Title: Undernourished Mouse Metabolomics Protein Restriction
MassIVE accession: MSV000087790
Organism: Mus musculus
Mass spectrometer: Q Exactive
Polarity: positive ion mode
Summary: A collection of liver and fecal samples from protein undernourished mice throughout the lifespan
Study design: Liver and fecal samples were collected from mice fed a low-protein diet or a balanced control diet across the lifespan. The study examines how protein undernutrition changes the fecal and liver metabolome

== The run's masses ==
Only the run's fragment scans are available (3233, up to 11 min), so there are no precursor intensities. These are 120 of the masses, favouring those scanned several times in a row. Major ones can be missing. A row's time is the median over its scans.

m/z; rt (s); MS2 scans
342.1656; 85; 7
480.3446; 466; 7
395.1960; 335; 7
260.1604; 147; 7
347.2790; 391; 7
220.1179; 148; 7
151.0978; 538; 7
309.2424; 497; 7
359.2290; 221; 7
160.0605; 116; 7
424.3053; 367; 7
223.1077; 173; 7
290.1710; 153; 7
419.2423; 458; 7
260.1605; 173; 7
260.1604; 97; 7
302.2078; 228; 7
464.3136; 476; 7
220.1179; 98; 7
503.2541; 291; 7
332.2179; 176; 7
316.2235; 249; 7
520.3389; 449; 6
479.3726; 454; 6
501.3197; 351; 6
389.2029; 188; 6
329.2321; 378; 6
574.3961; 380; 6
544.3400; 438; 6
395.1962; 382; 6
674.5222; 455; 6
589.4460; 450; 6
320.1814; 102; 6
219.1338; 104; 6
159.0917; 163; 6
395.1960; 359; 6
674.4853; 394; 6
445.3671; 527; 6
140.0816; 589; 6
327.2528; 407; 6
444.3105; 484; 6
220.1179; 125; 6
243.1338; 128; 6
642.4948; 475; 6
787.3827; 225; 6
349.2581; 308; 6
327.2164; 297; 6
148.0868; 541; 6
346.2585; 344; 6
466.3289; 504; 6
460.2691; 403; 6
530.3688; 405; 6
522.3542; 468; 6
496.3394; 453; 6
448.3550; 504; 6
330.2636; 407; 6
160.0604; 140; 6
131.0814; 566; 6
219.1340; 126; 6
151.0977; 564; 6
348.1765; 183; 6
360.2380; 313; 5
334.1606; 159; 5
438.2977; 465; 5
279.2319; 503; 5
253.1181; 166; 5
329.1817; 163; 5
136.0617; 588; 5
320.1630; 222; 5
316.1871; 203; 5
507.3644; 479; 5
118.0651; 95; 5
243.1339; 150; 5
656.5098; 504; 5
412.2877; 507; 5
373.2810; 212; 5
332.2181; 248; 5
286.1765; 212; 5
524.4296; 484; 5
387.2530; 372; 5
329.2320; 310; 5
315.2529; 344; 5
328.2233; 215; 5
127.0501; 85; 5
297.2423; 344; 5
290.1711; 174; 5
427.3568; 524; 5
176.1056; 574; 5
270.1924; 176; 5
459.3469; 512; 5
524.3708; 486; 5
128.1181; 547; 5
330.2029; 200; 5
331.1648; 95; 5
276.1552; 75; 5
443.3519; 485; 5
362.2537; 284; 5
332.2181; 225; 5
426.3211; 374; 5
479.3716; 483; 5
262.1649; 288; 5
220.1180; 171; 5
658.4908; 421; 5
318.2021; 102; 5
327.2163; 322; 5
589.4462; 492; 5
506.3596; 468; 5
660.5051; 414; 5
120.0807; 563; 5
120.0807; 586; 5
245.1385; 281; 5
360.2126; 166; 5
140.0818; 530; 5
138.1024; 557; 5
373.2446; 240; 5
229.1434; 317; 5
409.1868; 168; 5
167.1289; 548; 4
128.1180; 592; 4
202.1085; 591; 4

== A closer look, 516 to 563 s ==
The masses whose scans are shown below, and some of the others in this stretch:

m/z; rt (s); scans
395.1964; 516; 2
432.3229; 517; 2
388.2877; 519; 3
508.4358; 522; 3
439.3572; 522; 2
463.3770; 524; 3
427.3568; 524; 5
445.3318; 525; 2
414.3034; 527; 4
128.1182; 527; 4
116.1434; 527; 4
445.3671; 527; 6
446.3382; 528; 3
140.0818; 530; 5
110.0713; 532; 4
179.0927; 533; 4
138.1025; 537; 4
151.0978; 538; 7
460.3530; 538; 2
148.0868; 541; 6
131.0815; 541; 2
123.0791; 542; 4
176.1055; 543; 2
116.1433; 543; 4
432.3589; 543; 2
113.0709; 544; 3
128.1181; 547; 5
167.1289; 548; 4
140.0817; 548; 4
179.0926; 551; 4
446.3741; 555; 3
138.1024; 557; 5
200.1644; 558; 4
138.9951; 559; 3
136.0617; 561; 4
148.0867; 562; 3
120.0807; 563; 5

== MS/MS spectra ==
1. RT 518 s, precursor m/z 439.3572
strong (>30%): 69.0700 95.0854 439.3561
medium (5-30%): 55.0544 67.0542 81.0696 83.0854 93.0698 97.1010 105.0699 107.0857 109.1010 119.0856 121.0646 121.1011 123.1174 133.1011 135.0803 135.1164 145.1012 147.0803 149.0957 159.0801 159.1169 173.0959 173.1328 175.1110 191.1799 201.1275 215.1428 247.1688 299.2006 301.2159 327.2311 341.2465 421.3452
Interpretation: Composition C30H47O2+; not identified further.
Assigned peaks:
55.0544 C4H7+
67.0542 C5H7+
69.0700 C5H9+
81.0696 C6H9+
83.0854 C6H11+
93.0698 C7H9+
95.0854 C7H11+
97.1010 C7H13+
105.0699 C8H9+
107.0857 C8H11+
109.1010 C8H13+
119.0856 C9H11+
121.0646 C8H9O+
121.1011 C9H13+
123.1174 C9H15+
133.1011 C10H13+
135.0803 C9H11O+
135.1164 C10H15+
145.1012 C11H13+
147.0803 C10H11O+
149.0957 C10H13O+
159.0801 C11H11O+
159.1169 C12H15+
173.0959 C12H13O+
173.1328 C13H17+
175.1110 C12H15O+
191.1799 C14H23+
201.1275 C14H17O+
215.1428 C15H19O+
247.1688 C16H23O2+ (loss of C14H24)
299.2006 C20H27O2+ (loss of C10H20)
301.2159 C20H29O2+ (loss of C10H18)
327.2311 C22H31O2+ (loss of C8H16)
341.2465 C23H33O2+ (loss of C7H14)
421.3452 C30H45O+ (loss of H2O)
439.3561 C30H47O2+ (precursor)

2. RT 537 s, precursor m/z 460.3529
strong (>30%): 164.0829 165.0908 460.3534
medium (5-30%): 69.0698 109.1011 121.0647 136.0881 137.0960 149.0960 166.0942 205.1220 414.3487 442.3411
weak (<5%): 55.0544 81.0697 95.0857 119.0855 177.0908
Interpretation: Level 4: C27H45N3O3 | [M+H]+.
Assigned peaks:
69.0698 C5H9+
81.0697 C6H9+
109.1011 C8H13+
119.0855 C9H11+
121.0647 C8H9O+
136.0881 C9H12O+•
137.0960 C9H13O+
149.0960 C10H13O+
164.0829 C10H12O2+•
165.0908 C10H13O2+
177.0908 C11H13O2+
205.1220 C13H17O2+
414.3487 C26H44N3O+ (loss of CH2O2)
442.3411 C27H44N3O2+ (loss of H2O)
460.3534 C27H46N3O3+ (precursor)

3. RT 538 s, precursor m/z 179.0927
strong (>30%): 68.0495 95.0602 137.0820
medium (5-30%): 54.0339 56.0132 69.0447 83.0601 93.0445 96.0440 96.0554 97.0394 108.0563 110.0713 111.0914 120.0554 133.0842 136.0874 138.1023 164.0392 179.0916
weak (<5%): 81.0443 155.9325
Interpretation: Ion C8H11N4O+, likely [M+H]+ of C8H10N4O; structure open.
Assigned peaks:
54.0339 C3H4N+ (loss of C5H7N3O)
56.0132 C2H2NO+ (loss of C6H9N3)
68.0495 C4H6N+ (loss of C4H5N3O)
69.0447 C3H5N2+ (loss of C5H6N2O)
81.0443 C4H5N2+ (loss of C4H6N2O)
83.0601 C4H7N2+ (loss of C4H4N2O)
93.0445 C5H5N2+ (loss of C3H6N2O)
95.0602 C5H7N2+ (loss of C3H4N2O)
96.0440 C5H6NO+ (loss of C3H5N3)
96.0554 C4H6N3+ (loss of C4H5NO)
97.0394 C4H5N2O+ (loss of C4H6N2)
108.0563 C5H6N3+ (loss of C3H5NO)
110.0713 C5H8N3+ (loss of C3H3NO)
111.0914 C6H11N2+ (loss of C2N2O)
120.0554 C6H6N3+ (loss of C2H5NO)
136.0874 C7H10N3+ (loss of HNCO)
137.0820 C6H9N4+ (loss of C2H2O)
179.0916 C8H11N4O+ (precursor)

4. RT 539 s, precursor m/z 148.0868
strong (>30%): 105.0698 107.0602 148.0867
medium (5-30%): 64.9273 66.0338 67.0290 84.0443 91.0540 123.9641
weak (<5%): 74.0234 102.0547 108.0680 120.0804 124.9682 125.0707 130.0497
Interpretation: Composition C8H10N3+; not identified further.

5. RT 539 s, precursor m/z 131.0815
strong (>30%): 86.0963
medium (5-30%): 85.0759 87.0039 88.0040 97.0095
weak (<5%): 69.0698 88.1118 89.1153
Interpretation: Tentative composition C5H11N2O2+. Much of the strong signal is not assigned to this ion.

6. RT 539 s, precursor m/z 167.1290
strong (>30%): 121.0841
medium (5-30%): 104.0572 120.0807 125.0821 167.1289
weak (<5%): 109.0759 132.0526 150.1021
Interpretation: Composition C8H15N4+; not identified further. Much of the strong signal is not assigned to this ion.

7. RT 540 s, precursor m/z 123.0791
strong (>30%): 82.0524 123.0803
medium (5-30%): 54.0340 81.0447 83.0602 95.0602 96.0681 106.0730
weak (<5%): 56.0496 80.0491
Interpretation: Mass differences fit HCN to 96.0681. By mass alone: 95.0602 C5H7N2+, 83.0602 C4H7N2+, 81.0447 C4H5N2+, 54.0340 C3H4N+. No formula scored well. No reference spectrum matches.

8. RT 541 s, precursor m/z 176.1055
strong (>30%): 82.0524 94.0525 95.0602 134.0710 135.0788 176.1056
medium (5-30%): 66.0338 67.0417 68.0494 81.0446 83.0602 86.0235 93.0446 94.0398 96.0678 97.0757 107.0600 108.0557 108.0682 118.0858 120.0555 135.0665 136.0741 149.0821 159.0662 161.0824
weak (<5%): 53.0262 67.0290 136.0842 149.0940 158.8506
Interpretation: By mass alone: 161.0824 C8H9N4+, 149.0821 C7H9N4+, 135.0665 C6H7N4+, 134.0710 C7H8N3+, 120.0555 C6H6N3+, 108.0557 C5H6N3+, 107.0600 C6H7N2+, 68.0494 C4H6N+, 66.0338 C4H4N+. No formula scored well. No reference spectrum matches.

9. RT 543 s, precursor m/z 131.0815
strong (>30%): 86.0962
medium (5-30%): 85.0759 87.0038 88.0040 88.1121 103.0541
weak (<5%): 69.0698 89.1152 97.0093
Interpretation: Ion C5H11N2O2+, likely [M+H]+ of C5H10N2O2; structure open. Much of the strong signal is not assigned to this ion.

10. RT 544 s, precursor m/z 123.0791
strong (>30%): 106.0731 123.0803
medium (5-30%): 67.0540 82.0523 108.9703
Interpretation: Tentative composition C8H11O+.

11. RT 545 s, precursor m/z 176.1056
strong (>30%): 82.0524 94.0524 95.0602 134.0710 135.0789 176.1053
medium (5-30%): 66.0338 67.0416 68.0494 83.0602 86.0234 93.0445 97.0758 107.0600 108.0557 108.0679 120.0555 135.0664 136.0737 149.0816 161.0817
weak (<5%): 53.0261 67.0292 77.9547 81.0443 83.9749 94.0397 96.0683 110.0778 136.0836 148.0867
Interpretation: By mass alone: 161.0817 C8H9N4+, 149.0816 C7H9N4+, 135.0664 C6H7N4+, 134.0710 C7H8N3+, 120.0555 C6H6N3+, 108.0557 C5H6N3+, 107.0600 C6H7N2+, 68.0494 C4H6N+, 66.0338 C4H4N+. No formula scored well. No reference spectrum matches.

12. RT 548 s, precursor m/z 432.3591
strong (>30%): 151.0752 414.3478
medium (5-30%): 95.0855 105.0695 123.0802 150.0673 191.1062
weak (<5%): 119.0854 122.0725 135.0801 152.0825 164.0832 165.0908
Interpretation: Mass differences fit H2O to 414.3478. Candidate ion formulas, none certain: C26H46N3O2+, score 0.77. The first would be C26H45N3O2 as [M+H]+. Assuming C26H46N3O2+: peaks explained: 414.3478 C26H44N3O+, 191.1062 C12H15O2+, 151.0752 C9H11O2+, 123.0802 C8H11O+, 119.0854 C9H11+, 105.0695 C8H9+, 95.0855 C7H11+. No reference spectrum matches.

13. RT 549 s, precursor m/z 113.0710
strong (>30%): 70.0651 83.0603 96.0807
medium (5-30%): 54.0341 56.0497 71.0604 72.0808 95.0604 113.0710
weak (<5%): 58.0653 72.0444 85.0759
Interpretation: Ion C5H9N2O+, likely [M+H]+ of C5H8N2O; structure open.
Assigned peaks:
54.0341 C3H4N+ (loss of C2H5NO)
56.0497 C3H6N+ (loss of C2H3NO)
58.0653 C3H8N+ (loss of C2HNO)
70.0651 C4H8N+ (loss of HNCO)
71.0604 C3H7N2+ (loss of C2H2O)
83.0603 C4H7N2+ (loss of CH2O)
85.0759 C4H9N2+ (loss of CO)
95.0604 C5H7N2+ (loss of H2O)
113.0710 C5H9N2O+ (precursor)

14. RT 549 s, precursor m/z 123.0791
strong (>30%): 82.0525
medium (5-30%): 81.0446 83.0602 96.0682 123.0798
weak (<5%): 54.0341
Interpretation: By mass alone: 83.0602 C4H7N2+, 81.0446 C4H5N2+. No formula scored well. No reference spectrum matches.

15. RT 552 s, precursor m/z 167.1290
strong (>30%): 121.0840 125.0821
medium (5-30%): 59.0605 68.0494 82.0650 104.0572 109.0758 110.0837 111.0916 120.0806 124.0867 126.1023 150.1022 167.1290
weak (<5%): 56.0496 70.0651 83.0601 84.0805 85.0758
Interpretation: Composition C8H15N4+; not identified further.

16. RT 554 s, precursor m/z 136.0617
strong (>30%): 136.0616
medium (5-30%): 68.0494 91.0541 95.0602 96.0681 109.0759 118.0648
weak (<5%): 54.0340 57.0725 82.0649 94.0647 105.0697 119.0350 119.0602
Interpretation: Composition C5H6N5+; not identified further.

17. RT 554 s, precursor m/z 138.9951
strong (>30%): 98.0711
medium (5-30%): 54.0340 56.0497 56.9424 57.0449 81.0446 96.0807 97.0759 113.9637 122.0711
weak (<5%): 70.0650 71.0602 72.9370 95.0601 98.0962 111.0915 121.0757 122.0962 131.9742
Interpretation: Reads as iron adduct ion (FeC4H7N2+). A better scan would help confirm this.

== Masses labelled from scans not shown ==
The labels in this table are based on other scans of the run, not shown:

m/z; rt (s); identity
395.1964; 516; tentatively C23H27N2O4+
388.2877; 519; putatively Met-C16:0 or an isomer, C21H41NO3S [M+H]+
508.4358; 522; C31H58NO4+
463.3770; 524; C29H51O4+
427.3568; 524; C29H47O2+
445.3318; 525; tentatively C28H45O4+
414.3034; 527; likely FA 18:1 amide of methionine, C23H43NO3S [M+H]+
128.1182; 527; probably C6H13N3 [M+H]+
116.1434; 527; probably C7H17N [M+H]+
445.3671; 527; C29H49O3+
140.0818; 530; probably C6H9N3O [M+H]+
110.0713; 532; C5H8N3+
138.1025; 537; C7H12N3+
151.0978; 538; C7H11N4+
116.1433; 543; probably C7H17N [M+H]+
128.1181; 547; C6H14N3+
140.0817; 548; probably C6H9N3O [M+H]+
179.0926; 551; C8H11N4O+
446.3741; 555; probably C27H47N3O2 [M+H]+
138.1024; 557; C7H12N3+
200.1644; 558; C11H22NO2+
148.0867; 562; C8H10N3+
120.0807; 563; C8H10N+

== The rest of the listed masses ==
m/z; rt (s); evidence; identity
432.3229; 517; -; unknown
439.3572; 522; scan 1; C30H47O2+
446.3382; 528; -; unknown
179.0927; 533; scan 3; probably C8H10N4O [M+H]+
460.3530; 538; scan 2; probably C27H45N3O3 [M+H]+
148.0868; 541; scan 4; probably C8H10N3+
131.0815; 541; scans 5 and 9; probably C5H10N2O2 [M+H]+ (the spectrum may be mixed)
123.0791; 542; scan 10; tentatively C8H11O+
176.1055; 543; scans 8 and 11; unknown
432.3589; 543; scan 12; unknown
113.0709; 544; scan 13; probably C5H8N2O [M+H]+
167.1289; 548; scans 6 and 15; probably C8H15N4+ (the spectrum may be mixed)
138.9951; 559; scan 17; probably an iron adduct ion
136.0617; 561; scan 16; probably C5H6N5+